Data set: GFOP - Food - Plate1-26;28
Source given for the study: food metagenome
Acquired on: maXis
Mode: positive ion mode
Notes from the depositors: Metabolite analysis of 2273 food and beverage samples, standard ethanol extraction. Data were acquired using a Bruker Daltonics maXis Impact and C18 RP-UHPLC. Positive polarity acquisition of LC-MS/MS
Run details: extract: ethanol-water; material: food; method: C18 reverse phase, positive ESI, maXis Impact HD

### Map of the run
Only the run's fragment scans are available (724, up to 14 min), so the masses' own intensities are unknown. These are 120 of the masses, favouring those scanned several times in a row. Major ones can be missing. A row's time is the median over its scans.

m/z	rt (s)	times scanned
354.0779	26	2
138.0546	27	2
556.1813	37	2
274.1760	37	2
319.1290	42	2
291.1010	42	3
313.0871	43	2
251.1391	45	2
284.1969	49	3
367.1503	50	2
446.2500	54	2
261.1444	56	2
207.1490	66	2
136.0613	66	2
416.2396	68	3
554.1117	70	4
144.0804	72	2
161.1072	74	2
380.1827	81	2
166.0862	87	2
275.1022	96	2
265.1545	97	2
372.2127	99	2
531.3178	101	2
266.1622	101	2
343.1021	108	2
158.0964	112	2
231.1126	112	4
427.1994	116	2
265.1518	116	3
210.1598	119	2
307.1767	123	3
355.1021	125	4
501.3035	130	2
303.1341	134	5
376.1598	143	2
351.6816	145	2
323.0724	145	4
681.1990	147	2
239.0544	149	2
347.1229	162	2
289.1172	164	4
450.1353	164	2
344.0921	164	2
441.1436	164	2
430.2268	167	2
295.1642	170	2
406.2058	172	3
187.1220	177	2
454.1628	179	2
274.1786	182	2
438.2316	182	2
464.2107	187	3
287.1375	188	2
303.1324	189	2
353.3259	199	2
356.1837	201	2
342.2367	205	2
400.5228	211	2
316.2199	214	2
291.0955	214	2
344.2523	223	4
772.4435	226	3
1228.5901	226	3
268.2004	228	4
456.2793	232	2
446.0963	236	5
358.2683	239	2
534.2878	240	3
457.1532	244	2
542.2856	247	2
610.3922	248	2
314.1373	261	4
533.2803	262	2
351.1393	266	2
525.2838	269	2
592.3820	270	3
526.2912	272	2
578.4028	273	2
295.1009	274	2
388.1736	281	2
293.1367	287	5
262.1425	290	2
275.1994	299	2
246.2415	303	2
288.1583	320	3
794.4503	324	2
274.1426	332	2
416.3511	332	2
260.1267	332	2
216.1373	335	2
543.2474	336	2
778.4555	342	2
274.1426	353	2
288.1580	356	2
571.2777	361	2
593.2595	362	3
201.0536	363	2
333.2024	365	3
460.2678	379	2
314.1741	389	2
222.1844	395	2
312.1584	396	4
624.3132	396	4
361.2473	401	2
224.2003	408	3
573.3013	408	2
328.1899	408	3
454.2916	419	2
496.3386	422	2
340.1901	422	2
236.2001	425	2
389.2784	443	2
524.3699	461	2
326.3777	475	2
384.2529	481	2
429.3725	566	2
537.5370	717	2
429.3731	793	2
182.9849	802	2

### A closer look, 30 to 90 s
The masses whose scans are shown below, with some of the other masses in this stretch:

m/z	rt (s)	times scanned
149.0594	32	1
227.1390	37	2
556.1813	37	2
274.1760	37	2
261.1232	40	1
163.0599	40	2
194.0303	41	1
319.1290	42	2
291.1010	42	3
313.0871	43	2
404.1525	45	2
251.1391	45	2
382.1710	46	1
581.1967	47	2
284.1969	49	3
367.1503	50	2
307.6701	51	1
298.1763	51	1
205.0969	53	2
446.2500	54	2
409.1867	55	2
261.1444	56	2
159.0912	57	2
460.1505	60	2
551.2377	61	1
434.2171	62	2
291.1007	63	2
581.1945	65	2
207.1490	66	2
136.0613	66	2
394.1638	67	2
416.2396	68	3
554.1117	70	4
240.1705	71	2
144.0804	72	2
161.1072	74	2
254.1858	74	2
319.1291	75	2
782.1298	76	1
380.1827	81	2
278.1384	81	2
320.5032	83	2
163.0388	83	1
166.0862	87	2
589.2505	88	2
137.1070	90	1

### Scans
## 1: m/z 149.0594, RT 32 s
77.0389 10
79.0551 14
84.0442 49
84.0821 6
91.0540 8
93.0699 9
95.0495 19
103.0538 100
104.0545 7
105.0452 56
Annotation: Ion formula C9H9O2+; adduct and structure open. Confidence 1.00.
Peak formulas, by exact mass:
103.0538 = C8H7+ (CH2O2 lost)
95.0495 = C6H7O+ (C3H2O lost)
93.0699 = C7H9+ (C2O2 lost)
91.0540 = C7H7+ (C2H2O2 lost)
79.0551 = C6H7+ (C3H2O2 lost)
77.0389 = C6H5+ (C3H4O2 lost)

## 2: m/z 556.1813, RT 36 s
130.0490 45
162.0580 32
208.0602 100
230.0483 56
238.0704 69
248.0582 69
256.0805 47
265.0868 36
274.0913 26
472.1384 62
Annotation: C20H34N3O13S+; most likely C20H33N3O13S as [M+H]+. No structure assigned. Confidence 0.95.
Peak formulas, by exact mass:
472.1384 = C19H26N3O9S+
274.0913 = C11H16NO7+
256.0805 = C11H14NO6+
238.0704 = C11H12NO5+
208.0602 = C10H10NO4+
162.0580 = C6H12NO2S+
130.0490 = C5H8NO3+

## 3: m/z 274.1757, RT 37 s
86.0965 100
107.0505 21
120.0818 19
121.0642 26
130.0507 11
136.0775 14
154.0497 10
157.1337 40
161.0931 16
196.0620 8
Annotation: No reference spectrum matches. Tentative formulas, best first: C12H24N3O4+ 0.23. Small ions: 157.1337 C8H17N2O+, 86.0965 C5H12N+. Possible markers: 86.0965 (leucine or isoleucine immonium).

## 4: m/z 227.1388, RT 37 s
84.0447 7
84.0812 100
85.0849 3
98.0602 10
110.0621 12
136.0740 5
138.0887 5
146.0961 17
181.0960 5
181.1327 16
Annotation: C11H19N2O3+; most likely C11H18N2O3 as [M+H]+. No structure assigned. Confidence 0.90.
Peak formulas, by exact mass:
181.1327 = C10H17N2O+ (CH2O2 lost)
181.0960 = C9H13N2O2+ (C2H6O lost)
146.0961 = C10H12N+
136.0740 = C8H10NO+ (C3H9NO2 lost)
98.0602 = C5H8NO+
84.0812 = C5H10N+
84.0447 = C4H6NO+

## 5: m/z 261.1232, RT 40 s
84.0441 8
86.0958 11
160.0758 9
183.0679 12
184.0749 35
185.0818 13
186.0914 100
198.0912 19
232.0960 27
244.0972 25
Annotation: Level 4: C14H16N2O3 | [M+H]+.
Peak formulas, by exact mass:
244.0972 = C14H14NO3+ (NH3 lost)
232.0960 = C13H14NO3+ (CH3N lost)
198.0912 = C13H12NO+ (CH5NO2 lost)
186.0914 = C12H12NO+ (C2H5NO2 lost)
184.0749 = C12H10NO+ (C2H7NO2 lost)
160.0758 = C10H10NO+
86.0958 = C5H12N+
84.0441 = C4H6NO+

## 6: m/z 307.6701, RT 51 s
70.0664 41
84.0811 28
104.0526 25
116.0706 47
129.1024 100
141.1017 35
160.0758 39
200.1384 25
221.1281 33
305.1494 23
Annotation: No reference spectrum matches. No confident formula. Small ions: 84.0811 C5H10N+. Possible markers: 84.0811 (lysine or pipecolate immonium).

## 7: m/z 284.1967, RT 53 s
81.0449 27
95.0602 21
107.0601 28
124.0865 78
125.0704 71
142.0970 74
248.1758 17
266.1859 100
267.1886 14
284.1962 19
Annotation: C14H26N3O3+; most likely C14H25N3O3 as [M+H]+. No structure assigned. Confidence 0.99.
Peak formulas, by exact mass:
284.1962 = C14H26N3O3+ (precursor)
266.1859 = C14H24N3O2+ (H2O lost)
248.1758 = C14H22N3O+ (2 H2O lost)
142.0970 = C6H12N3O+
125.0704 = C6H9N2O+
124.0865 = C6H10N3+
107.0601 = C6H7N2+
95.0602 = C5H7N2+
81.0449 = C4H5N2+
Candidates for C14H25N3O3 [M+H]+, with the chance of each:
CCCCCC(O)CC(=O)NC(CO)Cc1cnc[nH]1 (in silico) 0.07
CCC(O)CCCCC(=O)NC(CO)Cc1cnc[nH]1 (in silico) 0.03
O=C(CCCCCCCO)NC(CO)Cc1cnc[nH]1 (in silico) 0.03
other 0.87

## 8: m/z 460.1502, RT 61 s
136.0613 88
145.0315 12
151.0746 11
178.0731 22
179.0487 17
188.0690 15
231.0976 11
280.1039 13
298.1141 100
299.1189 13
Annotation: C17H26N5O8S+; most likely C17H25N5O8S as [M+H]+. No structure assigned. Confidence 0.88.
Peak formulas, by exact mass:
231.0976 = C9H15N2O5+
188.0690 = C11H10NO2+
151.0746 = C9H11O2+
145.0315 = C6H9O2S+
136.0613 = C5H6N5+
Candidates for C17H25N5O8S [M+H]+, with the chance of each:
CSCC1OC(n2cnc3c(NCC(=O)C(O)C(O)C(O)CO)ncnc32)C(O)C1O (in silico) 0.20
other 0.80

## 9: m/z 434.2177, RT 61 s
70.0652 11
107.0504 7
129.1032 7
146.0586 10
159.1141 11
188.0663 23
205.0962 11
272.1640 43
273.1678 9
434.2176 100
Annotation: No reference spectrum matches. No confident formula. Losses from the precursor: C6H10O5 to 272.1640. Small ions: 70.0652 C4H8N+. Possible markers: 70.0652 (proline immonium).

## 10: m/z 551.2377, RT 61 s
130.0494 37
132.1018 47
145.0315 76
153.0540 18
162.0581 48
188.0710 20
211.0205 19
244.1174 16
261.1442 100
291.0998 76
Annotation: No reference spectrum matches. No confident formula. Small ions: 130.0494 C5H8NO3+.

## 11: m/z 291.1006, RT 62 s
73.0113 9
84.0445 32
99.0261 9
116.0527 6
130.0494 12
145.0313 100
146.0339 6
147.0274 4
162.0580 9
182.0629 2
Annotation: Ion formula C11H19N2O5S+; adduct and structure open. Confidence 1.00.
Peak formulas, by exact mass:
162.0580 = C6H12NO2S+
145.0313 = C6H9O2S+
130.0494 = C5H8NO3+
116.0527 = C5H10NS+
99.0261 = C5H7S+
84.0445 = C4H6NO+
73.0113 = C3H5S+

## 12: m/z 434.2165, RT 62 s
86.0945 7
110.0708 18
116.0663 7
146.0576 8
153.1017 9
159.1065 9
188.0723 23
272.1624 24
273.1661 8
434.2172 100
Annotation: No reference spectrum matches. No confident formula. Losses from the precursor: C6H10O5 to 272.1624.

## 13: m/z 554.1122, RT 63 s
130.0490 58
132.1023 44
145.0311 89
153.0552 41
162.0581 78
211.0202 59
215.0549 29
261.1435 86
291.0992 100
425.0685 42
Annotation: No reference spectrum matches. No confident formula. Losses from the precursor: C5H7NO3 to 425.0685. Small ions: 132.1023 C6H14NO2+, 130.0490 C5H8NO3+.

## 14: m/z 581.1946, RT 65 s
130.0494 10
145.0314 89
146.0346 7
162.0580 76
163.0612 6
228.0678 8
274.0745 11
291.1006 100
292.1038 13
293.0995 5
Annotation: Ion formula C22H37N4O10S2+; adduct and structure open. Confidence 0.95.
Peak formulas, by exact mass:
228.0678 = C10H14NO3S+
162.0580 = C6H12NO2S+
145.0314 = C6H9O2S+
130.0494 = C5H8NO3+

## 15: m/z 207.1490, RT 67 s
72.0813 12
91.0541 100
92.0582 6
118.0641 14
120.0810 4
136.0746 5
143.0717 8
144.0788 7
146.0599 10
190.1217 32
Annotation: C12H19N2O+; most likely C12H18N2O as [M+H]+. No structure assigned. Confidence 0.99.
Peak formulas, by exact mass:
190.1217 = C12H16NO+ (NH3 lost)
144.0788 = C10H10N+
136.0746 = C8H10NO+ (C4H9N lost)
120.0810 = C8H10N+ (C4H9NO lost)
118.0641 = C8H8N+ (C4H11NO lost)
91.0541 = C7H7+
72.0813 = C4H10N+
Candidates for C12H18N2O [M+H]+, with the chance of each:
N-(4-aminobutyl)-2-phenylacetamide, NCCCCNC(=O)Cc1ccccc1 (in silico) 0.21
other 0.79

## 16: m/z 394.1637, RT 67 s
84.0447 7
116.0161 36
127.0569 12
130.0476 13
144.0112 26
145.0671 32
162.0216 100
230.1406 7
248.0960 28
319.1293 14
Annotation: C15H28N3O7S+; most likely C15H27N3O7S as [M+H]+. No structure assigned. Confidence 0.97. Likely class: Carboxylic acids and derivatives.
Peak formulas, by exact mass:
319.1293 = C13H23N2O5S+ (C2H5NO2 lost)
162.0216 = C5H8NO3S+
145.0671 = C7H13OS+
144.0112 = C5H6NO2S+
127.0569 = C7H11S+
116.0161 = C4H6NOS+
84.0447 = C4H6NO+
Candidates for C15H27N3O7S [M+H]+, with the chance of each:
NC(CCC(=O)NC(CSCCCCCO)C(=O)NCC(=O)O)C(=O)O 0.09
CC(C)(CCO)SCC(NC(=O)CCC(N)C(=O)O)C(=O)NCC(=O)O 0.09
CCCC(O)CSCC(NC(=O)CCC(N)C(=O)O)C(=O)NCC(=O)O 0.05
other 0.77

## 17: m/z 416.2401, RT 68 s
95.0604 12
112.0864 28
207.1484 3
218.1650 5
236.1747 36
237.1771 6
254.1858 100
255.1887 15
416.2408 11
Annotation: C19H34N3O7+; most likely C19H33N3O7 as [M+H]+. No structure assigned. Confidence 0.81.
Peak formulas, by exact mass:
416.2408 = C19H34N3O7+ (precursor)
254.1858 = C13H24N3O2+
236.1747 = C13H22N3O+
218.1650 = C13H20N3+
112.0864 = C5H10N3+
95.0604 = C5H7N2+

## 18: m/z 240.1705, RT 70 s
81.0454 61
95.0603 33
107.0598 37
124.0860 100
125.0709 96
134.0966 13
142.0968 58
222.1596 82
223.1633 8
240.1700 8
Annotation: [M+H]+ of C12H21N3O2, probably CCCCCC(=O)NC(CO)Cc1cnc[nH]1. Confidence 0.73.
Peak formulas, by exact mass:
240.1700 = C12H22N3O2+ (precursor)
222.1596 = C12H20N3O+ (H2O lost)
142.0968 = C6H12N3O+ (*NC(CO)Cc1cnc[nH]1)
134.0966 = C9H12N+
125.0709 = C6H9N2O+ (*C(CO)Cc1cnc[nH]1)
124.0860 = C6H10N3+
107.0598 = C6H7N2+
95.0603 = C5H7N2+
81.0454 = C4H5N2+ (*Cc1cnc[nH]1)
Candidates for C12H21N3O2 [M+H]+, with the chance of each:
CCCCCC(=O)NC(CO)Cc1cnc[nH]1 0.73
other 0.27

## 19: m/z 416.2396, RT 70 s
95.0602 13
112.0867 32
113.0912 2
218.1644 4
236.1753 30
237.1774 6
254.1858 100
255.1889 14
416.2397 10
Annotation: C19H34N3O7+; most likely C19H33N3O7 as [M+H]+. No structure assigned. Confidence 0.81.
Peak formulas, by exact mass:
416.2397 = C19H34N3O7+ (precursor)
254.1858 = C13H24N3O2+
236.1753 = C13H22N3O+
112.0867 = C5H10N3+
95.0602 = C5H7N2+

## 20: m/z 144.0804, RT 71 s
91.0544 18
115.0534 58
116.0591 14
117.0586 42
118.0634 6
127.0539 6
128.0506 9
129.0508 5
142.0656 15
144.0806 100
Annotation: Ion formula C10H10N+; adduct and structure open. Confidence 1.00.
Peak formulas, by exact mass:
144.0806 = C10H10N+ (precursor)
127.0539 = C10H7+ (NH3 lost)
115.0534 = C9H7+ (CH3N lost)
91.0544 = C7H7+ (C3H3N lost)

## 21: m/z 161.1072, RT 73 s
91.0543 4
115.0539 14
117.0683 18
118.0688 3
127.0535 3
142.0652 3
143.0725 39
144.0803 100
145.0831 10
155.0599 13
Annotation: [M+H]+ of C10H12N2, probably Tryptamine, NCCc1c[nH]c2ccccc12. Confidence 0.83.
Peak formulas, by exact mass:
144.0803 = C10H10N+ (NH3 lost)
117.0683 = C9H9+ (CH4N2 lost)
115.0539 = C9H7+ (CH6N2 lost)
Candidates for C10H12N2 [M+H]+, with the chance of each:
Tryptamine, NCCc1c[nH]c2ccccc12 0.83
other 0.17

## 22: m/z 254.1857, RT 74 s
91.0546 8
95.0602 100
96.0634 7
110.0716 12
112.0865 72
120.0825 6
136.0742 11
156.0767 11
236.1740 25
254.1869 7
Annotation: Ion formula C13H24N3O2+; adduct and structure open. Confidence 1.00.
Peak formulas, by exact mass:
254.1869 = C13H24N3O2+ (precursor)
236.1740 = C13H22N3O+ (H2O lost)
156.0767 = C6H10N3O2+ (C7H14 lost)
136.0742 = C8H10NO+
112.0865 = C5H10N3+
110.0716 = C5H8N3+
95.0602 = C5H7N2+
91.0546 = C7H7+

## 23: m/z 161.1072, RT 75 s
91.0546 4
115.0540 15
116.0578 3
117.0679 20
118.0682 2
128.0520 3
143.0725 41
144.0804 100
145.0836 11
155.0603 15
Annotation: Ion formula C10H13N2+; adduct and structure open. Confidence 1.00. Likely class: Indoles and derivatives.
Peak formulas, by exact mass:
144.0804 = C10H10N+ (NH3 lost)
115.0540 = C9H7+ (CH6N2 lost)

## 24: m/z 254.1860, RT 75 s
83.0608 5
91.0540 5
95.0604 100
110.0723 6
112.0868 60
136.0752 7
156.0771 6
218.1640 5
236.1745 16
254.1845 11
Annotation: C13H24N3O2+; most likely C13H23N3O2 as [M+H]+. No structure assigned. Confidence 0.98.
Peak formulas, by exact mass:
254.1845 = C13H24N3O2+ (precursor)
236.1745 = C13H22N3O+ (H2O lost)
218.1640 = C13H20N3+ (2 H2O lost)
156.0771 = C6H10N3O2+ (C7H14 lost)
136.0752 = C8H10NO+
112.0868 = C5H10N3+
95.0604 = C5H7N2+
91.0540 = C7H7+
83.0608 = C4H7N2+
Candidates for C13H23N3O2 [M+H]+, with the chance of each:
CCCCCC(O)CC(=O)NCCc1cnc[nH]1 (in silico) 0.13
other 0.87

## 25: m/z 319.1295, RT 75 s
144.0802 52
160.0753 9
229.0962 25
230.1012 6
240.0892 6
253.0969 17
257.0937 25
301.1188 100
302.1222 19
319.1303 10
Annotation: C16H19N2O5+; most likely C16H18N2O5 as [M+H]+. No structure assigned. Confidence 0.81.
Peak formulas, by exact mass:
319.1303 = C16H19N2O5+ (precursor)
301.1188 = C16H17N2O4+ (H2O lost)
253.0969 = C15H13N2O2+
229.0962 = C13H13N2O2+ (C3H6O3 lost)
160.0753 = C10H10NO+
144.0802 = C10H10N+

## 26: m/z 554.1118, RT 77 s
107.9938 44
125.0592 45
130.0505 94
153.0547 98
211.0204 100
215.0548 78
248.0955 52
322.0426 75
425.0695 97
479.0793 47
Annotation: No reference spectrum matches. No confident formula. Losses from the precursor: C2H5NO2 to 479.0793, C5H7NO3 to 425.0695.

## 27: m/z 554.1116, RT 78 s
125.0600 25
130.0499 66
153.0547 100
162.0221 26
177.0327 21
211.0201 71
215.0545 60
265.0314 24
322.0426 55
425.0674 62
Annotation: Ion C17H25N5O14P+; neutral C17H24N5O14P, RDBE 9; structure open.
Peak formulas, by exact mass:
425.0674 = C12H18N4O11P+
153.0547 = C8H9O3+
130.0499 = C5H8NO3+
125.0600 = C7H9O2+

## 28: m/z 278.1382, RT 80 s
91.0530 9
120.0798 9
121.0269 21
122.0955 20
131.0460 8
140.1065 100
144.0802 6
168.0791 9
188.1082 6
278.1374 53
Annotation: C15H20NO4+; most likely C15H19NO4 as [M+H]+. No structure assigned. Confidence 0.95.
Peak formulas, by exact mass:
278.1374 = C15H20NO4+ (precursor)
168.0791 = C12H10N+
144.0802 = C10H10N+
140.1065 = C8H14NO+
122.0955 = C8H12N+
121.0269 = C7H5O2+
120.0798 = C8H10N+
91.0530 = C7H7+

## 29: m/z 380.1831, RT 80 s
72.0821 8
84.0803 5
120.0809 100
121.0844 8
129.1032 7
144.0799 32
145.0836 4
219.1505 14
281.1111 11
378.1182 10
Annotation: [M+H]+ of C18H25N3O6; a weak lead is Asp-Val-Phe, CC(C)C(NC(=O)C(N)CC(=O)O)C(=O)NC(Cc1ccccc1)C(=O)O or something close to it. Confidence 0.52.
Peak formulas, by exact mass:
281.1111 = C13H17N2O5+ (C5H9NO lost)
144.0799 = C10H10N+
120.0809 = C8H10N+
84.0803 = C5H10N+

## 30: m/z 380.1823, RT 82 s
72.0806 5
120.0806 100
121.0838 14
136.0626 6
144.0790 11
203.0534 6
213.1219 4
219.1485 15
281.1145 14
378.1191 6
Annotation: [M+H]+ of C18H25N3O6; a weak lead is Asp-Val-Phe, CC(C)C(NC(=O)C(N)CC(=O)O)C(=O)NC(Cc1ccccc1)C(=O)O or something close to it. Confidence 0.52.
Peak formulas, by exact mass:
219.1485 = C13H19N2O+
213.1219 = C10H17N2O3+
203.0534 = C8H11O6+
144.0790 = C10H10N+
120.0806 = C8H10N+
72.0806 = C4H10N+

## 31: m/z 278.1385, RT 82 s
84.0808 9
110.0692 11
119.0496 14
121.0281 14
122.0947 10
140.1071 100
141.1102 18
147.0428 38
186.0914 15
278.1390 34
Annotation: C15H20NO4+; most likely C15H19NO4 as [M+H]+. No structure assigned. Confidence 0.76.
Peak formulas, by exact mass:
278.1390 = C15H20NO4+ (precursor)
186.0914 = C12H12NO+ (C3H8O3 lost)
147.0428 = C9H7O2+
140.1071 = C8H14NO+
122.0947 = C8H12N+
121.0281 = C7H5O2+
119.0496 = C8H7O+
84.0808 = C5H10N+

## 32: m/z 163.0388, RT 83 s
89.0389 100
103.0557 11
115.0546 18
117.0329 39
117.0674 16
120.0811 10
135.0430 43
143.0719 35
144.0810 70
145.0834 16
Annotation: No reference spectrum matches. No confident formula. Losses from the precursor: CO to 135.0430, CH2O2 to 117.0329, C2H2O3 to 89.0389. Small ions: 115.0546 C9H7+, 89.0389 C7H5+.

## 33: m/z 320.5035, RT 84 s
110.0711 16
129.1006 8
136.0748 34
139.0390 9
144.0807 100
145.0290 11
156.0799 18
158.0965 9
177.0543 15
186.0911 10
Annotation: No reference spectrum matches. No confident formula.

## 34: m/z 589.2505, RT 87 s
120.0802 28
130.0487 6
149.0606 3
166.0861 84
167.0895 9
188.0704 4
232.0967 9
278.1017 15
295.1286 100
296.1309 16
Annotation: Ion formula C28H37N4O10+; adduct and structure open. Confidence 1.00.
Peak formulas, by exact mass:
295.1286 = C14H19N2O5+
278.1017 = C14H16NO5+
232.0967 = C13H14NO3+
166.0861 = C9H12NO2+
130.0487 = C5H8NO3+
120.0802 = C8H10N+

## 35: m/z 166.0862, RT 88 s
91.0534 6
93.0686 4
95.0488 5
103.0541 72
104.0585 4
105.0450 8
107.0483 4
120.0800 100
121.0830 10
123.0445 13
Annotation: Phenylalanine, C9H11NO2, [M+H]+, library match (level 2). SMILES NC(Cc1ccccc1)C(=O)O.
Peak formulas, by exact mass:
120.0800 = C8H10N+ phenylalanine immonium
107.0483 = C7H7O+ (C2H5NO lost)
103.0541 = C8H7+ (CH5NO2 lost)
95.0488 = C6H7O+ (C3H5NO lost)
93.0686 = C7H9+ (*Cc1ccccc1)
91.0534 = C7H7+ benzyl/tropylium

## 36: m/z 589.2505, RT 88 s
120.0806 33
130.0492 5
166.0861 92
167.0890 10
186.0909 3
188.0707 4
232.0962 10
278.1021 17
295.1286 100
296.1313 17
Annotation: Ion formula C28H37N4O10+; adduct and structure open. Confidence 1.00.
Peak formulas, by exact mass:
295.1286 = C14H19N2O5+
278.1021 = C14H16NO5+
232.0962 = C13H14NO3+
166.0861 = C9H12NO2+
130.0492 = C5H8NO3+
120.0806 = C8H10N+

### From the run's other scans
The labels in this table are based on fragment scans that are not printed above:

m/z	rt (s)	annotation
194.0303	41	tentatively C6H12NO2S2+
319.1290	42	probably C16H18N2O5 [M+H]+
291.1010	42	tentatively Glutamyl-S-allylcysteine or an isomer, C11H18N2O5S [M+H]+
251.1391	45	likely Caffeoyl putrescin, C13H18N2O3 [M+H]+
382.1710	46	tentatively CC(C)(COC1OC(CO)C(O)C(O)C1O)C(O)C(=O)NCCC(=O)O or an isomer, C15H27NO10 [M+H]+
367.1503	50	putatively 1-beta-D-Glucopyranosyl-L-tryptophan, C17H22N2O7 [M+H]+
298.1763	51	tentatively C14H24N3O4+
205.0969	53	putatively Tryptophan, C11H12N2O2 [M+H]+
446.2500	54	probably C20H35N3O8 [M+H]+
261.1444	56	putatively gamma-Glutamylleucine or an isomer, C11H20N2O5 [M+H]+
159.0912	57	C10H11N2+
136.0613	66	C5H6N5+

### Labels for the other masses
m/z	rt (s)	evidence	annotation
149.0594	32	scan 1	C9H9O2+
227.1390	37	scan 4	probably C11H18N2O3 [M+H]+
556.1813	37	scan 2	probably C20H33N3O13S [M+H]+
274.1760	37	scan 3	unknown
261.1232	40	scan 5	probably C14H16N2O3 [M+H]+
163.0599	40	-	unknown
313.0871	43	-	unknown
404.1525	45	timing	probably [M+Na]+ of the molecule that gives 382.1710 (C15H27NO10)
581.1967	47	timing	probably [2M+H]+ of the molecule that gives 291.1010 (tentatively Glutamyl-S-allylcysteine or an isomer)
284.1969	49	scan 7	probably C14H25N3O3 [M+H]+
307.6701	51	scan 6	unknown
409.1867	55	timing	probably [2M+H]+ of the molecule that gives 205.0969 (putatively Tryptophan)
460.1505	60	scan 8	probably C17H25N5O8S [M+H]+
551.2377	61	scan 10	unknown
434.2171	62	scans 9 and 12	unknown
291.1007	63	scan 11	C11H19N2O5S+
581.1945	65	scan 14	C22H37N4O10S2+
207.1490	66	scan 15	probably C12H18N2O [M+H]+
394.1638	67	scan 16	probably C15H27N3O7S [M+H]+
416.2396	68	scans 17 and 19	probably C19H33N3O7 [M+H]+
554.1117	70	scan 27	C17H25N5O14P+
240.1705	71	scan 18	likely CCCCCC(=O)NC(CO)Cc1cnc[nH]1, C12H21N3O2 [M+H]+
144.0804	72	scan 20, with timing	probably [M+H-NH3]+ of the molecule that gives 161.1072 (likely Tryptamine)
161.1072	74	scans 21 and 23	likely Tryptamine, C10H12N2 [M+H]+
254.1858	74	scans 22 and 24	probably C13H23N3O2 [M+H]+
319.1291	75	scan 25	probably C16H18N2O5 [M+H]+
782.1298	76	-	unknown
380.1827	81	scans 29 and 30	tentatively Asp-Val-Phe or an isomer, C18H25N3O6 [M+H]+
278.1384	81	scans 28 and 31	probably C15H19NO4 [M+H]+
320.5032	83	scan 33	unknown
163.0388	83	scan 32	unknown
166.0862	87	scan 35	putatively Phenylalanine, C9H11NO2 [M+H]+
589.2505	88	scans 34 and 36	C28H37N4O10+
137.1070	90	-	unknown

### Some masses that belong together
- At 42 s, 2 masses probably come from one molecule, tentatively Glutamyl-S-allylcysteine or an isomer (C11H18N2O5S): 291.1010 [M+H]+ and 581.1967 [2M+H]+.
- At 46 s, 2 masses probably come from one molecule, tentatively CC(C)(COC1OC(CO)C(O)C(O)C1O)C(O)C(=O)NCCC(=O)O or an isomer (C15H27NO10): 382.1710 [M+H]+ and 404.1525 [M+Na]+.
- At 53 s, 2 masses probably come from one molecule, putatively Tryptophan (C11H12N2O2): 205.0969 [M+H]+ and 409.1867 [2M+H]+.
- At 74 s, 2 masses probably come from one molecule, likely Tryptamine (C10H12N2): 161.1072 [M+H]+ and 144.0804 [M+H-NH3]+.